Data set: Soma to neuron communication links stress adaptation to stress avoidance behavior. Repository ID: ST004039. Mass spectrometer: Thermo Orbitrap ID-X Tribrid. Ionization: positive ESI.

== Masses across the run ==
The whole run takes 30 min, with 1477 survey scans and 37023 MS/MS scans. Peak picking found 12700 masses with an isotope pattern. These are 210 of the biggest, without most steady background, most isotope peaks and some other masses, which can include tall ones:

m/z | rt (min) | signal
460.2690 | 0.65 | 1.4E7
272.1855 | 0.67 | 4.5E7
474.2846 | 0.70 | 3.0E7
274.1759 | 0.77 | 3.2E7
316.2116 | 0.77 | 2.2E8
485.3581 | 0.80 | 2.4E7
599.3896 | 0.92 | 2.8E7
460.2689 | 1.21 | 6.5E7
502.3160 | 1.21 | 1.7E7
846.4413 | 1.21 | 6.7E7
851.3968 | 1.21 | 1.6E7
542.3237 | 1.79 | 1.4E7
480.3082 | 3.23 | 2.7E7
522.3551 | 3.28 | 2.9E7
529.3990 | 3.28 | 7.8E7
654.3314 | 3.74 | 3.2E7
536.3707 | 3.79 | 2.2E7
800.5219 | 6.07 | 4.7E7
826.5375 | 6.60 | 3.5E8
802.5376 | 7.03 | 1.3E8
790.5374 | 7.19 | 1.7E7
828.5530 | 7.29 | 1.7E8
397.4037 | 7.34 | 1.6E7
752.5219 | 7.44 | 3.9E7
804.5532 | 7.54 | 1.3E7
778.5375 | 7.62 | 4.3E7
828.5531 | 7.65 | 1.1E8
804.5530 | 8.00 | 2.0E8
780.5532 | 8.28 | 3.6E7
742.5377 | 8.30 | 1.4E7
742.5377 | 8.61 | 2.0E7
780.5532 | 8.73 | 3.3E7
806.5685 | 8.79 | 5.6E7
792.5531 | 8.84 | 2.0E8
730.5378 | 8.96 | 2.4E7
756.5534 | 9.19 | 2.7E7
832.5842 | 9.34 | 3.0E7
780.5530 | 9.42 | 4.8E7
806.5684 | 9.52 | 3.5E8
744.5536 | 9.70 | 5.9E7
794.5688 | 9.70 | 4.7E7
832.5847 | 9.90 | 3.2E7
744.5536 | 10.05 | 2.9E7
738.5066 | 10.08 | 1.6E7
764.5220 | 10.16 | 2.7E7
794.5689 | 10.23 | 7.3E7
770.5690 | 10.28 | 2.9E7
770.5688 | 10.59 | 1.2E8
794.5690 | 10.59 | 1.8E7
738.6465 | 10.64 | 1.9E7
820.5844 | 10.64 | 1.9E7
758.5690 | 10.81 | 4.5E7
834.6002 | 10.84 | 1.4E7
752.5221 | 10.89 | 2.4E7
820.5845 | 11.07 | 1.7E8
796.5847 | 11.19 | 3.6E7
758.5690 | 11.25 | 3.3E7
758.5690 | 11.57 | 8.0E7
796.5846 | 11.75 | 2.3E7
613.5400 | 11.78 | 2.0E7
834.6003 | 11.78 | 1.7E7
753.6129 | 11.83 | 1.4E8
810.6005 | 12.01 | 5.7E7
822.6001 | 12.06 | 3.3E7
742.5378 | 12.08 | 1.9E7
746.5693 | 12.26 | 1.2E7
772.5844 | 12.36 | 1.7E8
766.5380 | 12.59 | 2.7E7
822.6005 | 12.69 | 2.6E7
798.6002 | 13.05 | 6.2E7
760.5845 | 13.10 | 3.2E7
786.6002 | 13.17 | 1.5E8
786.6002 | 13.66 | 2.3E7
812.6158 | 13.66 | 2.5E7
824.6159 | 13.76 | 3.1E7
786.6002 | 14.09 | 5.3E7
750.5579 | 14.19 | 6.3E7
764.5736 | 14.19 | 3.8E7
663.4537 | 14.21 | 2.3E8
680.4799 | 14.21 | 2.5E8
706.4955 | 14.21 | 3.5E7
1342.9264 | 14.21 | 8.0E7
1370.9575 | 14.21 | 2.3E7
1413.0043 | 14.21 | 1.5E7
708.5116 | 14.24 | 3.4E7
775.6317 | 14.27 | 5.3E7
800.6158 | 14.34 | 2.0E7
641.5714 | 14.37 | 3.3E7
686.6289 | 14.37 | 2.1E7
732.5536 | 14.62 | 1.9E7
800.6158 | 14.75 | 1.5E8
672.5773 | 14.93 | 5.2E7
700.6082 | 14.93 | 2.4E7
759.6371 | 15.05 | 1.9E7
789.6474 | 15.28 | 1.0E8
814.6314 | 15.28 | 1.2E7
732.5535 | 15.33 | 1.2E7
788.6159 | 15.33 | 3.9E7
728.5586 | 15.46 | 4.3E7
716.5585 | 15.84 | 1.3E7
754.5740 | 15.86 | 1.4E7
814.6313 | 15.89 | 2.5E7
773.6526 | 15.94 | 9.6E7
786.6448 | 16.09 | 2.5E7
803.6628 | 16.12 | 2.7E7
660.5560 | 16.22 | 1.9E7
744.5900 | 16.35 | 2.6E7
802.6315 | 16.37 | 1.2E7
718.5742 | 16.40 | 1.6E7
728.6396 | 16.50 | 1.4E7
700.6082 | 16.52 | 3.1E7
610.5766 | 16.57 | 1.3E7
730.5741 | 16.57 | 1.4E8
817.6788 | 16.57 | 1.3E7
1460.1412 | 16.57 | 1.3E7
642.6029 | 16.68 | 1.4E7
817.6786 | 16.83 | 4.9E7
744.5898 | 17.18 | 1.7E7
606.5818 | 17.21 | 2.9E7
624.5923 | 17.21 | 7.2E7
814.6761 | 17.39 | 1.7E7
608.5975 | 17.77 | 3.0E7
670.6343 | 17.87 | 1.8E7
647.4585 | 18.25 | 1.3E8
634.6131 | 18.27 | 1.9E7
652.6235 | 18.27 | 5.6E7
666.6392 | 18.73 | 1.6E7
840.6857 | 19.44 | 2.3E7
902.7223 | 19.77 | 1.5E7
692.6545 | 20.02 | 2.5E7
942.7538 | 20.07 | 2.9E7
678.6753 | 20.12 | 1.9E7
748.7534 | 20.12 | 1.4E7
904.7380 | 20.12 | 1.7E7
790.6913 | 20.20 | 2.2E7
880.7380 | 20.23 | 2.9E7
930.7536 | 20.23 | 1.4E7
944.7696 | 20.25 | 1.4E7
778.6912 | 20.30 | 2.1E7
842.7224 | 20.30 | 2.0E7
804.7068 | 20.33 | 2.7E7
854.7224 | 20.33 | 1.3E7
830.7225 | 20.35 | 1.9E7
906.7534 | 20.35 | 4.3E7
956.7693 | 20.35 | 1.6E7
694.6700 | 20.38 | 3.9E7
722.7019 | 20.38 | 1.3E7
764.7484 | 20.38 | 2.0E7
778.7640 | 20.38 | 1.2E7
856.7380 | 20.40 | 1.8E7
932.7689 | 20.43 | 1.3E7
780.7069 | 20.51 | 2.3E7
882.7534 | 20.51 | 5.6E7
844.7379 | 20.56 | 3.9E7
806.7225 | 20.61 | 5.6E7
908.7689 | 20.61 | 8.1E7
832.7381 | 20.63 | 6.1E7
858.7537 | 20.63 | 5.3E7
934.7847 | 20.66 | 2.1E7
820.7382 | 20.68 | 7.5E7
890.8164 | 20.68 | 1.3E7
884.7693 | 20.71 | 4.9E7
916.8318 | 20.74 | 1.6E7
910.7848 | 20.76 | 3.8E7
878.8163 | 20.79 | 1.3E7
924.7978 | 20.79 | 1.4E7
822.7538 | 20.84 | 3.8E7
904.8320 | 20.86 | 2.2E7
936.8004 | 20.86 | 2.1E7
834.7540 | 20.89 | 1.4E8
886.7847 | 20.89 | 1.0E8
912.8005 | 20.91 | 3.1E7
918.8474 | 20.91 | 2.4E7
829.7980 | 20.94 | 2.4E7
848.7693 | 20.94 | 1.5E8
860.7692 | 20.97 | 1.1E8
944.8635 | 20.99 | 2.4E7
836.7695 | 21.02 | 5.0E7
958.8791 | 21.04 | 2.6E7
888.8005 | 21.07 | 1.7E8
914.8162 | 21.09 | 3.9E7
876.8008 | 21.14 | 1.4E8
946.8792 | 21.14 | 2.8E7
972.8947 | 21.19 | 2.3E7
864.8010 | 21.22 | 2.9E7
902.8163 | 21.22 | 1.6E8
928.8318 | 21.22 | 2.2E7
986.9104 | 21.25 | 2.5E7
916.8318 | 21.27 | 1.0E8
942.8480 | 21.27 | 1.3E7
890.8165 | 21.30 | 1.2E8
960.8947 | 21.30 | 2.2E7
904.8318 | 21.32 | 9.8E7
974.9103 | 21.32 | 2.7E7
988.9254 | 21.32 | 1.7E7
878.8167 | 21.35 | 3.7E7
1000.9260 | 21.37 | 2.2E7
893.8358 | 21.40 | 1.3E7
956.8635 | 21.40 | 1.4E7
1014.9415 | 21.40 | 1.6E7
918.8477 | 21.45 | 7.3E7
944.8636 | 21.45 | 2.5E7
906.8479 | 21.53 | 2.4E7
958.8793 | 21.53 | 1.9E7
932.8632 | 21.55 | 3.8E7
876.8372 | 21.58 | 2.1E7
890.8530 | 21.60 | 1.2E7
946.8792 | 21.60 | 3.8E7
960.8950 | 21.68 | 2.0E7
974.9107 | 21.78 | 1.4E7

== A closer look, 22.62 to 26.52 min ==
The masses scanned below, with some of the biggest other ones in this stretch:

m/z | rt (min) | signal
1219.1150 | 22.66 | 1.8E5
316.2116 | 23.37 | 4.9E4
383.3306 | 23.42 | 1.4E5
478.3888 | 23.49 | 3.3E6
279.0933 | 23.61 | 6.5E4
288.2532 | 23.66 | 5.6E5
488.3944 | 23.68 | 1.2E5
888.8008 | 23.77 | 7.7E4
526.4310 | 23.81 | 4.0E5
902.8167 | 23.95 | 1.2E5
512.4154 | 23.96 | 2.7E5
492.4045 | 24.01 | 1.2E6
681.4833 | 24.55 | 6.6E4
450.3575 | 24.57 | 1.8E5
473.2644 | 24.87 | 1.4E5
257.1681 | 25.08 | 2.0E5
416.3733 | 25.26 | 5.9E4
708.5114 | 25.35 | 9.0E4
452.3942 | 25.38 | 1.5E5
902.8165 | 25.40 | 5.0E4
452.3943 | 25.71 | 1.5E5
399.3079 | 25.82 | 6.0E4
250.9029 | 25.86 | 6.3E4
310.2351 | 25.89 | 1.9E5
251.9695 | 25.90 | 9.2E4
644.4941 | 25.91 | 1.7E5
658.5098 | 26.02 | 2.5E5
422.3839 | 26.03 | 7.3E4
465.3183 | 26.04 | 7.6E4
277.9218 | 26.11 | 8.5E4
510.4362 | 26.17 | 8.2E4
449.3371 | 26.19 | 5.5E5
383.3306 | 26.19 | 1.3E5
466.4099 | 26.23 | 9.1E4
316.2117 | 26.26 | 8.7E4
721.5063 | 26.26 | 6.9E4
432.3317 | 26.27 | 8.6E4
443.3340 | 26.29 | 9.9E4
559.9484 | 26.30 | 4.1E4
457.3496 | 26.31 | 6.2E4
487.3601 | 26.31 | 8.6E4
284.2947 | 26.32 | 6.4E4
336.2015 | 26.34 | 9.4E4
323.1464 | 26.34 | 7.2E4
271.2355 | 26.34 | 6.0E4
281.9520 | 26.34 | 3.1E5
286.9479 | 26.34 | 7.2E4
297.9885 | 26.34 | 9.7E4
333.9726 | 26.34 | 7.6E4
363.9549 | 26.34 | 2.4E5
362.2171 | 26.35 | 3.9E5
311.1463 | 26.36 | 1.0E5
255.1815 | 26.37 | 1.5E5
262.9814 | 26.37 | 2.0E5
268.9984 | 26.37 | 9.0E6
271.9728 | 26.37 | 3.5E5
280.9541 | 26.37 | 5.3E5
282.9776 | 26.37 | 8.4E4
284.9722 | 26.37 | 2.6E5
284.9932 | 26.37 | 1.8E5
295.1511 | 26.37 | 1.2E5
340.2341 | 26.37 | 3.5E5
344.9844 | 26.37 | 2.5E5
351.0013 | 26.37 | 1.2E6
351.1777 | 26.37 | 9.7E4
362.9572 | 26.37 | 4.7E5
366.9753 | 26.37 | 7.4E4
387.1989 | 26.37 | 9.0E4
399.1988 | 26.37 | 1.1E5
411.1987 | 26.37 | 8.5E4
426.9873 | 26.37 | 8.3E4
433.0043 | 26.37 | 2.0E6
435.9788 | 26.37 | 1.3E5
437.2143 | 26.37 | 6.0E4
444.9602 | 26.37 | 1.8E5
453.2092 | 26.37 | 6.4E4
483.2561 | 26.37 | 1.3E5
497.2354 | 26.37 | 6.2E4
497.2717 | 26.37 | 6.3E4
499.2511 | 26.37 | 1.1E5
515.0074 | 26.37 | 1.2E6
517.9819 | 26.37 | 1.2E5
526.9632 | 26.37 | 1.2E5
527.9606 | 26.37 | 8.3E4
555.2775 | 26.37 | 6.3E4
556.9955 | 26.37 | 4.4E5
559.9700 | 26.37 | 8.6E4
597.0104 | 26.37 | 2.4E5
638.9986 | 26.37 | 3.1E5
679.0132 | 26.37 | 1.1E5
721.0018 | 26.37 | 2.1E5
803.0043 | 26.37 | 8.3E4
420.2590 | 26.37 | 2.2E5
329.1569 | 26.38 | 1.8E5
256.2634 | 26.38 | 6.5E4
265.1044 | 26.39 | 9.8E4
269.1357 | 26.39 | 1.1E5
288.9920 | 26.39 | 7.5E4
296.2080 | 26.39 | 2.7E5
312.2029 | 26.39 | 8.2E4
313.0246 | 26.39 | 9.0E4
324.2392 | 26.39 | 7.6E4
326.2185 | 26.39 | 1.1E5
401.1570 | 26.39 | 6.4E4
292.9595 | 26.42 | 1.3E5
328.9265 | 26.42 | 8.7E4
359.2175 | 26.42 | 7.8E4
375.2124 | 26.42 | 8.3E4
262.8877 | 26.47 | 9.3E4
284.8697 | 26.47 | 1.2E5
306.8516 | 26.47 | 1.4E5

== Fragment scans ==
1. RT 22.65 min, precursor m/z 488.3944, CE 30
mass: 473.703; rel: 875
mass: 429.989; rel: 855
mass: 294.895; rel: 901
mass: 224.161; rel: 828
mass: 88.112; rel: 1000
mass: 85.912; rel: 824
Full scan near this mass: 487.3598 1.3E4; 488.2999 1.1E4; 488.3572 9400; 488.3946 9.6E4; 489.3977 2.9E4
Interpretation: Tentative composition C27H54NO6+. Some main peaks are unassigned, so the spectrum may be mixed.

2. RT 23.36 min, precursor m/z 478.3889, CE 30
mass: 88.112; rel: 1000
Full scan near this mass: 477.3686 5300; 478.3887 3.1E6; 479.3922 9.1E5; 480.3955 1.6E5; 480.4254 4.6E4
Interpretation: Composition C29H52NO4+; not identified further. Confidence 0.91. Class: Steroids and steroid derivatives. This scan alone may not settle the call.
Fragment ions: 88.112 C5H14N+

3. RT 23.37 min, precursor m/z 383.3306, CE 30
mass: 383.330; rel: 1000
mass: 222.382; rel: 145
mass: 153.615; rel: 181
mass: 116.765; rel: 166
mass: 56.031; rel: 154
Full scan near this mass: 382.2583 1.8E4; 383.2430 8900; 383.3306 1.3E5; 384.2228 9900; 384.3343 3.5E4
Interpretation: Tentative composition C27H43O+. This scan alone may not settle the call.

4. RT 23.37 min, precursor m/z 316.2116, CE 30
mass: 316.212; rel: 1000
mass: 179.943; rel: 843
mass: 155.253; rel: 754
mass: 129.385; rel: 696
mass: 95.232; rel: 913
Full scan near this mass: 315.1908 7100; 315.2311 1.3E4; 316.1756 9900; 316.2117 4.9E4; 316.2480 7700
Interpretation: Tentative composition C16H30NO5+. This scan alone may not settle the call. Some main peaks are unassigned, so the spectrum may be mixed.

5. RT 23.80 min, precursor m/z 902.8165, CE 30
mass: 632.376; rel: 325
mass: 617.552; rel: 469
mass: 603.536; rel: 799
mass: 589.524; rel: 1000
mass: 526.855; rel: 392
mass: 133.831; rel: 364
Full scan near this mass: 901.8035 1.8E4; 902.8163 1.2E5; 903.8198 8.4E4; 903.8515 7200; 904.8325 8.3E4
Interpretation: Lipid: TG 54:3 (C57H104O6, [M+NH4]+). Sum composition; the individual chains are not resolved.

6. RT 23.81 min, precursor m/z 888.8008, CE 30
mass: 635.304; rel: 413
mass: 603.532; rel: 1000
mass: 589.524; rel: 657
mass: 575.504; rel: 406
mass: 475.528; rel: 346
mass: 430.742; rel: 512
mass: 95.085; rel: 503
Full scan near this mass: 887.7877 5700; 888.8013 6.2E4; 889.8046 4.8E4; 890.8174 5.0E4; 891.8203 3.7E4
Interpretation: Lipid: TG 53:3 (C56H102O6, [M+NH4]+). Sum composition; the individual chains are not resolved.
Fragment ions: 95.085 C7H11+; 575.504 C37H67O4+; 603.532 C39H71O4+

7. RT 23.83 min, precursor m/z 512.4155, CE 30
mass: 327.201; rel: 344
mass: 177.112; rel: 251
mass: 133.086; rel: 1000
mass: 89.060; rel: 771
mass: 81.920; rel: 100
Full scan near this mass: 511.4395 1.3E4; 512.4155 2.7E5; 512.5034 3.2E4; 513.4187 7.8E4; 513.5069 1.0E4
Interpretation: C26H58NO8+; most likely C26H54O8 as [M+NH4]+. No structure assigned. Confidence 0.96. Class: Organooxygen compounds.
Fragment ions: 89.060 C4H9O2+; 133.086 C6H13O3+; 177.112 C8H17O4+; 327.201 C14H31O8+ loss of C12H27N

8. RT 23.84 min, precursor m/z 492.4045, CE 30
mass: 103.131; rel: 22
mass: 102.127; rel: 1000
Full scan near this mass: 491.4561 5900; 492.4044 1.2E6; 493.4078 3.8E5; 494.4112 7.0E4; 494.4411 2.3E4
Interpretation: Tentative composition C30H54NO4+. Confidence 0.65.
Fragment ions: 102.127 C6H16N+

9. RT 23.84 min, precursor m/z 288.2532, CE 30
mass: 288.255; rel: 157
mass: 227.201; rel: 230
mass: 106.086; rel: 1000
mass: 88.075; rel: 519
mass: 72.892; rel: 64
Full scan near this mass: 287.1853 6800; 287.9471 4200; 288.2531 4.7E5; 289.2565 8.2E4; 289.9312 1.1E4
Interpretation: [M+H]+ of C16H33NO3: Lauryl diethanolamide, CCCCCCCCCCCC(=O)N(CCO)CCO, or an isomer much like it. Confidence 0.99. Class: Fatty Acyls.
Ranked candidates for C16H33NO3 [M+H]+: Lauryl diethanolamide, CCCCCCCCCCCC(=O)N(CCO)CCO: 0.16; something else: 0.84
Fragment ions: 88.075 C4H10NO+; 106.086 C4H12NO2+ loss of C12H22O; 288.255 precursor

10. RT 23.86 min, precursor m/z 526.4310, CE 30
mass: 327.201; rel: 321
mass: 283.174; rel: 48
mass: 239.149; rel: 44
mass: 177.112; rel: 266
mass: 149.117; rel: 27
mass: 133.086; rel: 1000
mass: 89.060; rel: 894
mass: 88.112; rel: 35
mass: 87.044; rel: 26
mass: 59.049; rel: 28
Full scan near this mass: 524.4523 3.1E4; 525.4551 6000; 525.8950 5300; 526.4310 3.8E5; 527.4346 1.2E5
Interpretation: C27H60NO8+; most likely C27H56O8 as [M+NH4]+. No structure assigned. Confidence 0.99. Class: Organooxygen compounds.
Ranked candidates for C27H56O8 [M+NH4]+: CCCCCCCCCCCCCOCCOCCOCCOCCOCCOCCOCCO: 0.19; CCCCCCCCCCCC(C)OCCOCCOCCOCCOCCOCCOCCO (in silico): 0.10; something else: 0.71
Fragment ions: 239.149 C10H23O6+; 283.174 C12H27O7+; 327.201 C14H31O8+ loss of C13H29N

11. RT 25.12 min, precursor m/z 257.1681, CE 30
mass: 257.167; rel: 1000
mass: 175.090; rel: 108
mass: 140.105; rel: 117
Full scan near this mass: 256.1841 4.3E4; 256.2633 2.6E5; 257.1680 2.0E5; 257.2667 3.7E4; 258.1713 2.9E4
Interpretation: Tentative composition C13H25N2OS+. This scan alone may not settle the call.

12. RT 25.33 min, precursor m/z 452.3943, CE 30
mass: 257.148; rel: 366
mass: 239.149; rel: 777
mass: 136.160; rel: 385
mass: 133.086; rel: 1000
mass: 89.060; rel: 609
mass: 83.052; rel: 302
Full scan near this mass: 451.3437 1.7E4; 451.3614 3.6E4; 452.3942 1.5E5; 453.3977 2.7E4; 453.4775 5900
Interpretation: C24H54NO6+; most likely C24H50O6 as [M+NH4]+. No structure assigned. Confidence 0.93. Class: Organooxygen compounds.
Fragment ions: 239.149 C10H23O6+

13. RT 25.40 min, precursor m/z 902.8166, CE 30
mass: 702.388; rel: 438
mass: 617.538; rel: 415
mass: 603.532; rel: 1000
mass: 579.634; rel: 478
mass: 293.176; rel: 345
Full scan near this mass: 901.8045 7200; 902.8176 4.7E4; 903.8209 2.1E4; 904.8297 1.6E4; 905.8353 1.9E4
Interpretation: Composition C57H108NO6+; not identified further. Confidence 1.00. Class: Glycerolipids.
Fragment ions: 293.176 C20H23NO+•; 603.532 C39H71O4+; 617.538 C39H71NO4+•

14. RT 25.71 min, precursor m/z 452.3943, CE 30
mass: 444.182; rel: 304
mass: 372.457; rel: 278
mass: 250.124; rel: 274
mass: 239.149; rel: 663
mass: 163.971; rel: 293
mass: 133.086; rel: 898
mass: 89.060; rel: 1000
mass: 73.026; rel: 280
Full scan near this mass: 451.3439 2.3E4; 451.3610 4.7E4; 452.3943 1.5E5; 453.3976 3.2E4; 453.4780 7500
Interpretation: C24H54NO6+; most likely C24H50O6 as [M+NH4]+. No structure assigned. Confidence 0.93. Class: Organooxygen compounds.
Fragment ions: 239.149 C10H23O6+

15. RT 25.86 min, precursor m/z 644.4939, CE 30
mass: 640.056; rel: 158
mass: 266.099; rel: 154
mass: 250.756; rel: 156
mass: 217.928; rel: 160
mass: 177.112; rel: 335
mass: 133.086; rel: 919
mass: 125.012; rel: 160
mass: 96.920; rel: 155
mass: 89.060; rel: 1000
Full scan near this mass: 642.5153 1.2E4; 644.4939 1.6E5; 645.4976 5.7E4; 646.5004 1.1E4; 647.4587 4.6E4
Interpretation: C32H70NO11+; most likely C32H66O11 as [M+NH4]+. No structure assigned. Confidence 0.94. Class: Organooxygen compounds.
Ranked candidates for C32H66O11 [M+NH4]+: CCCCCCCCCCCCOCCOCCOCCOCCOCCOCCOCCOCCOCCOCCO: 0.45; CCCCCCCCCCCCC(O)COCCOCCOCCOCCOCCOCCOCCOCCOCCO: 0.03; something else: 0.52
Fragment ions: 89.060 C4H9O2+; 133.086 C6H13O3+; 177.112 C8H17O4+

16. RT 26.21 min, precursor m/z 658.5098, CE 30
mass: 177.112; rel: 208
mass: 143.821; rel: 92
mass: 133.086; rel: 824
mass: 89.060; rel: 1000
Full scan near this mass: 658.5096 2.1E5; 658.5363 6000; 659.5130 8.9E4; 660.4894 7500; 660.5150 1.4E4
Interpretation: C33H72NO11+; most likely C33H68O11 as [M+NH4]+. No structure assigned. Confidence 0.94. Class: Organooxygen compounds.
Fragment ions: 89.060 C4H9O2+; 133.086 C6H13O3+; 177.112 C8H17O4+

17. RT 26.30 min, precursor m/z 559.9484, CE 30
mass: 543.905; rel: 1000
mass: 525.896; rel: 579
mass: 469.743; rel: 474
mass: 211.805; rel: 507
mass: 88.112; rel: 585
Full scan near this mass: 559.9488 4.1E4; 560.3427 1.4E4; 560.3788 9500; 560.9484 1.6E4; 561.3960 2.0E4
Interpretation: Likely inorganic or metal-containing ion. Confidence 0.65. The spectrum may be mixed.

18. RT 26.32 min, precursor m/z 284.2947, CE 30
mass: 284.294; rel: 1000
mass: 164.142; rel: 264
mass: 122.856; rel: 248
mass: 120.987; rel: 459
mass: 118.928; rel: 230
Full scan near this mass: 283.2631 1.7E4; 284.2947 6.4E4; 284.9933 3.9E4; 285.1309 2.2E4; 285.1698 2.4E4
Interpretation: Tentative composition C18H38NO+. Some main peaks are unassigned, so the spectrum may be mixed. The spectrum may be mixed.

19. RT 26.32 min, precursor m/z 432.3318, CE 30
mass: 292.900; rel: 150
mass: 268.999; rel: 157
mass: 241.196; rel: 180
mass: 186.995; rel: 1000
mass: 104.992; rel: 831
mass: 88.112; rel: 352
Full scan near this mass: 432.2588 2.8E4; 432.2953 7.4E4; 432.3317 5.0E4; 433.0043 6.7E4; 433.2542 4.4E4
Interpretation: Composition C23H46NO6+; not identified further. This scan alone may not settle the call. Some main peaks are unassigned, so the spectrum may be mixed. The spectrum may be mixed.

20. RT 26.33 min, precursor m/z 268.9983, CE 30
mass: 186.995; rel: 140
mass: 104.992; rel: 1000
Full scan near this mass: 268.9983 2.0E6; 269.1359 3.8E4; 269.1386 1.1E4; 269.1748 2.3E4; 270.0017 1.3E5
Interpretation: Reads as salt cluster ion (C6H9O6Na4+). Confidence 0.97.

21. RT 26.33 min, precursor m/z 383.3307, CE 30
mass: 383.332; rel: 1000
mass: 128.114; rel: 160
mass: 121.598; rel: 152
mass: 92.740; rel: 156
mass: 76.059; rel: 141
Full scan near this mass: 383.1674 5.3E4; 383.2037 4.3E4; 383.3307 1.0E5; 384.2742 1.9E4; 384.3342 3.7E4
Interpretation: Tentative composition C27H43O+. This scan alone may not settle the call. The spectrum may be mixed.

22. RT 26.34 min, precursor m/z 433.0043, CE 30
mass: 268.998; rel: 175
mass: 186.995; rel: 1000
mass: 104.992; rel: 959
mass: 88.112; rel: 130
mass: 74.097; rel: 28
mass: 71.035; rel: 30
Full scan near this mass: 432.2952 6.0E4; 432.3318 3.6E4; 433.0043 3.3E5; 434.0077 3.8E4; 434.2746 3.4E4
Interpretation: Reads as salt cluster ion (C10H15O10Na6+). Confidence 0.87.

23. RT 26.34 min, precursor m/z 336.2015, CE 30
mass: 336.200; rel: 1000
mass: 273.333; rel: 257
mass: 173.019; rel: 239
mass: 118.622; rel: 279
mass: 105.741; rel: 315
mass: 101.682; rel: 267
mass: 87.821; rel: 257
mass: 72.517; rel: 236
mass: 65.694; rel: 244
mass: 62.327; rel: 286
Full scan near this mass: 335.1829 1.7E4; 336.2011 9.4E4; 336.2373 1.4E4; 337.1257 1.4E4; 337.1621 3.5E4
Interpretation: Tentative composition C15H30NO7+. This ion alone may not settle the call. Some main peaks are unassigned, so the spectrum may be mixed.

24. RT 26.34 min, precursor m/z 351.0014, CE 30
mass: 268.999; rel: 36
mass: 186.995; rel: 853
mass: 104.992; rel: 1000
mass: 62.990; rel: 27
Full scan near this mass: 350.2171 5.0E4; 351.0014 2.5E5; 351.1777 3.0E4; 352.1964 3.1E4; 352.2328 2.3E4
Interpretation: Reads as salt cluster ion (C8H12O8Na5+). Confidence 0.97.

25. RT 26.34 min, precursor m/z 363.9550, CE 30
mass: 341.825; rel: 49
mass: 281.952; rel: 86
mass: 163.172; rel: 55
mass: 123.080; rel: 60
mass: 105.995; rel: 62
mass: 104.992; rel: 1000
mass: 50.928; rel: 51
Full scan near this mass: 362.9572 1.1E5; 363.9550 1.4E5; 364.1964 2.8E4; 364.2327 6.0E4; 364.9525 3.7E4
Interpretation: Reads as salt cluster ion (C6H11NO8PNa3K+). Confidence 0.96. The spectrum may be mixed.

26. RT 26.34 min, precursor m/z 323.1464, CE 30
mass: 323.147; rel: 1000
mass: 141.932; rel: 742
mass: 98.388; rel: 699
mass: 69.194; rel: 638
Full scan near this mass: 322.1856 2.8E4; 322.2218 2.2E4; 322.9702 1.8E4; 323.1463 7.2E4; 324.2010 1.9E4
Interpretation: Tentative composition C15H24NaO6+. This ion alone may not settle the call. Some main peaks are unassigned, so the spectrum may be mixed.

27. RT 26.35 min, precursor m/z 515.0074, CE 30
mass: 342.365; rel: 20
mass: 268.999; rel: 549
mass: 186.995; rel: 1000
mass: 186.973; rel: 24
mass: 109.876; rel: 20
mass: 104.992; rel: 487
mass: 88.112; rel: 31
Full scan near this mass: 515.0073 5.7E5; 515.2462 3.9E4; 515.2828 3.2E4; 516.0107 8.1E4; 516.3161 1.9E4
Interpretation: Formula candidates: C10H21NaO18PS+, score 0.10. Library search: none.

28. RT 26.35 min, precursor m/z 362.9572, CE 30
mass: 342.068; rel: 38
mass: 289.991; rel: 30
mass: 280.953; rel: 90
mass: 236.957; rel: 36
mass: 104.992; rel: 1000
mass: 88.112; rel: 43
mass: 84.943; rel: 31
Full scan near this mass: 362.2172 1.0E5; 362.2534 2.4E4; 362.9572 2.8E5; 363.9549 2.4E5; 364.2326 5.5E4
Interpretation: Reads as salt cluster ion (C2H11O9Na8+). Confidence 0.95.

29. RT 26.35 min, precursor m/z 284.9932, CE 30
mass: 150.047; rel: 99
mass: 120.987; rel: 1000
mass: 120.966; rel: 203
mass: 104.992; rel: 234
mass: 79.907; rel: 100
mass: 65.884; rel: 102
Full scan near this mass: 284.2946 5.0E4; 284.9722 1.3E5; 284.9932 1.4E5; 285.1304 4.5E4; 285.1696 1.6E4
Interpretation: Likely inorganic or metal-containing ion. Confidence 0.80. The spectrum may be mixed.

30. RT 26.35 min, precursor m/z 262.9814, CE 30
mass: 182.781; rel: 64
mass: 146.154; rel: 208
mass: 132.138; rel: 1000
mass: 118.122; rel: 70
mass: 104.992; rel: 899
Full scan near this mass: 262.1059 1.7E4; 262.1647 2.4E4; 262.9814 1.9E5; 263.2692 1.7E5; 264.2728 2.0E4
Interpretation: Formula: undetermined. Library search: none. The spectrum may be mixed.

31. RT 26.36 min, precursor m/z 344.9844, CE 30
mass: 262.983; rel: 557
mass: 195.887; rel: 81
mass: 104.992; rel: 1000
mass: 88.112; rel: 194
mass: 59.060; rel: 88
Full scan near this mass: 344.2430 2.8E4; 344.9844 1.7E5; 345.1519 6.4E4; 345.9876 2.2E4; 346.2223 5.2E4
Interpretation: By mass alone: 88.112 C5H14N+, 59.060 C2H7N2+. Formula: undetermined. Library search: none. The spectrum may be mixed.

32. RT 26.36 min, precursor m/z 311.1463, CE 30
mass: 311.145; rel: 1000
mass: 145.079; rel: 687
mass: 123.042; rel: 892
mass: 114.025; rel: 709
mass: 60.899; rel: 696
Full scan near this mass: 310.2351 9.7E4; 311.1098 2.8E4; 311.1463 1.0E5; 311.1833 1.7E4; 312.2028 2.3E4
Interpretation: Tentative composition C14H24NaO6+. Some main peaks are unassigned, so the spectrum may be mixed.

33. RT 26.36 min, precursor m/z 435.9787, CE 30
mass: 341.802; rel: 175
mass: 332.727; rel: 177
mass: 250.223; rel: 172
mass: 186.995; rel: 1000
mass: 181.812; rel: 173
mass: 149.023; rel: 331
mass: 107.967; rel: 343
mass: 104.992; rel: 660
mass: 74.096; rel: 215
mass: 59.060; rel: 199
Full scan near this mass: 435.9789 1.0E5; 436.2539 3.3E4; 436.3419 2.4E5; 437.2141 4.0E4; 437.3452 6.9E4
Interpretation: Reads as salt cluster ion (C8H12NO11Na6+). Confidence 0.62. The spectrum may be mixed.

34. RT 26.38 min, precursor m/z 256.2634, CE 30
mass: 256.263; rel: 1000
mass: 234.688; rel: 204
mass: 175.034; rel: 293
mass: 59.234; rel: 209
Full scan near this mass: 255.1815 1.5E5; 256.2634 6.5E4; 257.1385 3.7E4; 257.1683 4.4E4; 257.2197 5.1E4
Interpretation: Tentative composition C16H34NO+. May be an in-source fragment. The spectrum may be mixed.

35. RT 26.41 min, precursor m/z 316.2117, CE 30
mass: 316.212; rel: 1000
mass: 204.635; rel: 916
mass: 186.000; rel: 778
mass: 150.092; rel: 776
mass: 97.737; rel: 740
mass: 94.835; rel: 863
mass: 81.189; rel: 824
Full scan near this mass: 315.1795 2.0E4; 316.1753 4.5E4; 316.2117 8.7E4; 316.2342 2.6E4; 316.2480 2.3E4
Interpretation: Composition C16H30NO5+; not identified further. This scan alone may not settle the call. Some main peaks are unassigned, so the spectrum may be mixed. The spectrum may be mixed.

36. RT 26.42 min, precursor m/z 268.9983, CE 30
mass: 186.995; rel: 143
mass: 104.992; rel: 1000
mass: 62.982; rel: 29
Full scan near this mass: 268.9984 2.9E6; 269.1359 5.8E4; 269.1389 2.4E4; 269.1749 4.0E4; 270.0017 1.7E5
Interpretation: Reads as salt cluster ion (C6H9O6Na4+). Confidence 0.97.

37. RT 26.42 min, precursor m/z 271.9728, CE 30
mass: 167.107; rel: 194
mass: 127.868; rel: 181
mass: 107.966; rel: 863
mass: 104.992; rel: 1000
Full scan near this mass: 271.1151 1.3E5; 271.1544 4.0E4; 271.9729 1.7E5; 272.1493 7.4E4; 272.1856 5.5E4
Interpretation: Reads as salt cluster ion (C4H6NO7Na4+). Confidence 0.95. The spectrum may be mixed.

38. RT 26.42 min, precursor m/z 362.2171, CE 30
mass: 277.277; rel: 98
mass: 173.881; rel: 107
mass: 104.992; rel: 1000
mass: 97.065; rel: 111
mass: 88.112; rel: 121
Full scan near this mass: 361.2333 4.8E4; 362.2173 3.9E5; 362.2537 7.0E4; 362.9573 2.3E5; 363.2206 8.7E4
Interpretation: By mass alone: 97.065 C6H9O+, 88.112 C5H14N+. Formula: undetermined. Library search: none.

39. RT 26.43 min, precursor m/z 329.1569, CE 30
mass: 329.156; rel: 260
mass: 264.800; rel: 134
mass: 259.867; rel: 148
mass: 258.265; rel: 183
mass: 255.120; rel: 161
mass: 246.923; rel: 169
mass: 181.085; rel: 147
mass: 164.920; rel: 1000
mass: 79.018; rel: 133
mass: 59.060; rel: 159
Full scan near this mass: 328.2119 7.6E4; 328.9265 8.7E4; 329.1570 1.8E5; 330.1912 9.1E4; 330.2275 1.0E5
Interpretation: Tentative composition C14H26NaO7+. This ion alone may not settle the call. Some main peaks are unassigned, so the spectrum may be mixed.

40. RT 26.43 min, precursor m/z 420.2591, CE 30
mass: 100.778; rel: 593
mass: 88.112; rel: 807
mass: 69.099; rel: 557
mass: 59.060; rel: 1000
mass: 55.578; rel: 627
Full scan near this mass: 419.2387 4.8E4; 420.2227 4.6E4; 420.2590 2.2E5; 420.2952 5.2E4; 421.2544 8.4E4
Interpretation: Tentative composition C20H38NO8+. This scan alone may not settle the call. Some main peaks are unassigned, so the spectrum may be mixed.

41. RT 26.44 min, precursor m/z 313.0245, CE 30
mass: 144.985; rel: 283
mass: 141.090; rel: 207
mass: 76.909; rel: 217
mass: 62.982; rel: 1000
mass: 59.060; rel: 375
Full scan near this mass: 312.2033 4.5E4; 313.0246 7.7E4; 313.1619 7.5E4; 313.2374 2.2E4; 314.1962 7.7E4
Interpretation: Likely inorganic or metal-containing ion. Confidence 0.80. The spectrum may be mixed.

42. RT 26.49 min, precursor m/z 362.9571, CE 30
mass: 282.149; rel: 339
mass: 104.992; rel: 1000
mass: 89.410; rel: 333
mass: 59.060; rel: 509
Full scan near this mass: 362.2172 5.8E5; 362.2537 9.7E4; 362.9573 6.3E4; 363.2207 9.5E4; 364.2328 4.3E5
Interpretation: Reads as salt cluster ion (C2H11O9Na8+). This scan alone may not settle the call. Confidence 0.93. The spectrum may be mixed.

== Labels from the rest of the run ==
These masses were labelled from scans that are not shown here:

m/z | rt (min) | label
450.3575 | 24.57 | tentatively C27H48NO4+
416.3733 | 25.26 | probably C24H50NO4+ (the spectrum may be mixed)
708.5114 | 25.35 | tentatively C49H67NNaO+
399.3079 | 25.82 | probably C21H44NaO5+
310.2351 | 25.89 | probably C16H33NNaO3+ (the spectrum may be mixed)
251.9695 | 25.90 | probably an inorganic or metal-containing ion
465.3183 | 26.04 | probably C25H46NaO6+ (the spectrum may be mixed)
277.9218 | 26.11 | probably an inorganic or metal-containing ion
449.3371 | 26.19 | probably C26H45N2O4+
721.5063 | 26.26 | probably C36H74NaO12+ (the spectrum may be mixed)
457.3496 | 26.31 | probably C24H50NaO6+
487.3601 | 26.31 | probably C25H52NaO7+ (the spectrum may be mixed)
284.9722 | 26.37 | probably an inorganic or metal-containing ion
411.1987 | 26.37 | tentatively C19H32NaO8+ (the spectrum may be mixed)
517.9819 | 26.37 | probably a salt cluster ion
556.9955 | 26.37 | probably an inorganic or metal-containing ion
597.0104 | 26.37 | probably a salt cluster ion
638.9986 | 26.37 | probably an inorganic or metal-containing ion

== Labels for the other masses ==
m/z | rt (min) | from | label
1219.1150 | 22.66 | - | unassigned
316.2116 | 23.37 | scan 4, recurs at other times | tentatively C16H30NO5+ (the spectrum may be mixed) (perhaps background, or a peak's tail)
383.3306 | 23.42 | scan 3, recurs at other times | tentatively C27H43O+ (perhaps background, or a peak's tail)
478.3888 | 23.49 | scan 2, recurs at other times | probably C29H52NO4+ (perhaps background, or a peak's tail)
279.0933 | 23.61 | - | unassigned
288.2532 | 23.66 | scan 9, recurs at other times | Lauryl diethanolamide or an isomer, C16H33NO3 [M+H]+, usually a lab contaminant (perhaps background, or a peak's tail)
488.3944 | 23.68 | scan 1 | tentatively C27H54NO6+ (the spectrum may be mixed)
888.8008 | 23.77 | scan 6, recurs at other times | TG 53:3, C56H102O6 [M+NH4]+ (perhaps background, or a peak's tail)
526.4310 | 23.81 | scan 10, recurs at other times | probably C27H56O8 [M+NH4]+ (perhaps background, or a peak's tail)
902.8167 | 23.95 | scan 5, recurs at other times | TG 54:3, C57H104O6 [M+NH4]+ (perhaps background, or a peak's tail)
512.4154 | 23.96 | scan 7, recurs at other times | probably C26H54O8 [M+NH4]+ (perhaps background, or a peak's tail)
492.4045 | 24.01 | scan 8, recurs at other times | tentatively C30H54NO4+ (perhaps background, or a peak's tail)
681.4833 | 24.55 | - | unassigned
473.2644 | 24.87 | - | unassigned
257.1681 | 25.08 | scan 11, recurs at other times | tentatively C13H25N2OS+ (perhaps background, or a peak's tail)
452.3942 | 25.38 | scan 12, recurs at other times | probably C24H50O6 [M+NH4]+ (perhaps background, or a peak's tail)
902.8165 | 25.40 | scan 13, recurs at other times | C57H108NO6+ (perhaps background, or a peak's tail)
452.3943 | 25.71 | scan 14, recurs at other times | probably C24H50O6 [M+NH4]+ (perhaps background, or a peak's tail)
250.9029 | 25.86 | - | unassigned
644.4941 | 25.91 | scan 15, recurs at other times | probably C32H66O11 [M+NH4]+ (perhaps background, or a peak's tail)
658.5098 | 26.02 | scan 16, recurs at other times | probably C33H68O11 [M+NH4]+ (perhaps background, or a peak's tail)
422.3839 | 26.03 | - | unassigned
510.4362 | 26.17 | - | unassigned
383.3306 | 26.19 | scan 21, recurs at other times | tentatively C27H43O+ (the spectrum may be mixed) (perhaps background, or a peak's tail)
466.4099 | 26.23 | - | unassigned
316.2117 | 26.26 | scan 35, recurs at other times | probably C16H30NO5+ (the spectrum may be mixed) (perhaps background, or a peak's tail)
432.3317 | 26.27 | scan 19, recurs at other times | probably C23H46NO6+ (the spectrum may be mixed) (perhaps background, or a peak's tail)
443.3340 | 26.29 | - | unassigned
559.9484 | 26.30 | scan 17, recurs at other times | probably an inorganic or metal-containing ion (perhaps background, or a peak's tail)
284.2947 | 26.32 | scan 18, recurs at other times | tentatively C18H38NO+ (the spectrum may be mixed) (perhaps background, or a peak's tail)
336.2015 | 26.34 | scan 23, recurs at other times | tentatively C15H30NO7+ (the spectrum may be mixed) (perhaps background, or a peak's tail)
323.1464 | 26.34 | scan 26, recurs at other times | tentatively C15H24NaO6+ (the spectrum may be mixed) (perhaps background, or a peak's tail)
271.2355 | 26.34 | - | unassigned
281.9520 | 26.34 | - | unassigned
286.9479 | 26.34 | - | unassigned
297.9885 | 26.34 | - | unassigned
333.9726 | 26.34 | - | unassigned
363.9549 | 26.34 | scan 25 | probably a salt cluster ion
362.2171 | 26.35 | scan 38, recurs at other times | unassigned (perhaps background, or a peak's tail)
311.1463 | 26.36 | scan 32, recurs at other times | tentatively C14H24NaO6+ (the spectrum may be mixed) (perhaps background, or a peak's tail)
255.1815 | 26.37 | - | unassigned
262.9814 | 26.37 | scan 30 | unassigned
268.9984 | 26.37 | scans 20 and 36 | probably a salt cluster ion
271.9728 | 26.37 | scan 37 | probably a salt cluster ion
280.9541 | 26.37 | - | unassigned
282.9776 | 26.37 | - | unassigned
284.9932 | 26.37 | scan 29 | probably an inorganic or metal-containing ion
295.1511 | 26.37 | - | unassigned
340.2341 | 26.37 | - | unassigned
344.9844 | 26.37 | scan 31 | unassigned
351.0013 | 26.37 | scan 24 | probably a salt cluster ion
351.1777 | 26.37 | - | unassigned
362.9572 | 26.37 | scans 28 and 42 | probably a salt cluster ion
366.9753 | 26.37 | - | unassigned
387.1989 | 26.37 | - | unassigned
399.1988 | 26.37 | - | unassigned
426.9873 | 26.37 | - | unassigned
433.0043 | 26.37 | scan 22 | probably a salt cluster ion
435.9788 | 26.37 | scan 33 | probably a salt cluster ion
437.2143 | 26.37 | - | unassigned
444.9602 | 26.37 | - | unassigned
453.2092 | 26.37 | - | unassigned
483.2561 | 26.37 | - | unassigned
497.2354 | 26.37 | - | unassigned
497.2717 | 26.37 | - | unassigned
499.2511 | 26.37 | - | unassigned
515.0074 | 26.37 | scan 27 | unassigned
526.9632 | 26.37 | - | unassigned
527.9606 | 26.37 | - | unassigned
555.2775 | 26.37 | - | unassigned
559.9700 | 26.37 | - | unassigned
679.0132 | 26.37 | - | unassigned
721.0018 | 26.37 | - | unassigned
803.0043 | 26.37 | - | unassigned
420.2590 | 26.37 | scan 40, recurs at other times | tentatively C20H38NO8+ (the spectrum may be mixed) (perhaps background, or a peak's tail)
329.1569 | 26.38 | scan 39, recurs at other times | tentatively C14H26NaO7+ (the spectrum may be mixed) (perhaps background, or a peak's tail)
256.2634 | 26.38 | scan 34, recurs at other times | tentatively C16H34NO+ (the spectrum may be mixed) (perhaps background, or a peak's tail)
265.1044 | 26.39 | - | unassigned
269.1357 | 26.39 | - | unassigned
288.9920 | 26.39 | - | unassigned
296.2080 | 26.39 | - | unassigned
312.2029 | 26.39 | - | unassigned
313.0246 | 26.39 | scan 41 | probably an inorganic or metal-containing ion
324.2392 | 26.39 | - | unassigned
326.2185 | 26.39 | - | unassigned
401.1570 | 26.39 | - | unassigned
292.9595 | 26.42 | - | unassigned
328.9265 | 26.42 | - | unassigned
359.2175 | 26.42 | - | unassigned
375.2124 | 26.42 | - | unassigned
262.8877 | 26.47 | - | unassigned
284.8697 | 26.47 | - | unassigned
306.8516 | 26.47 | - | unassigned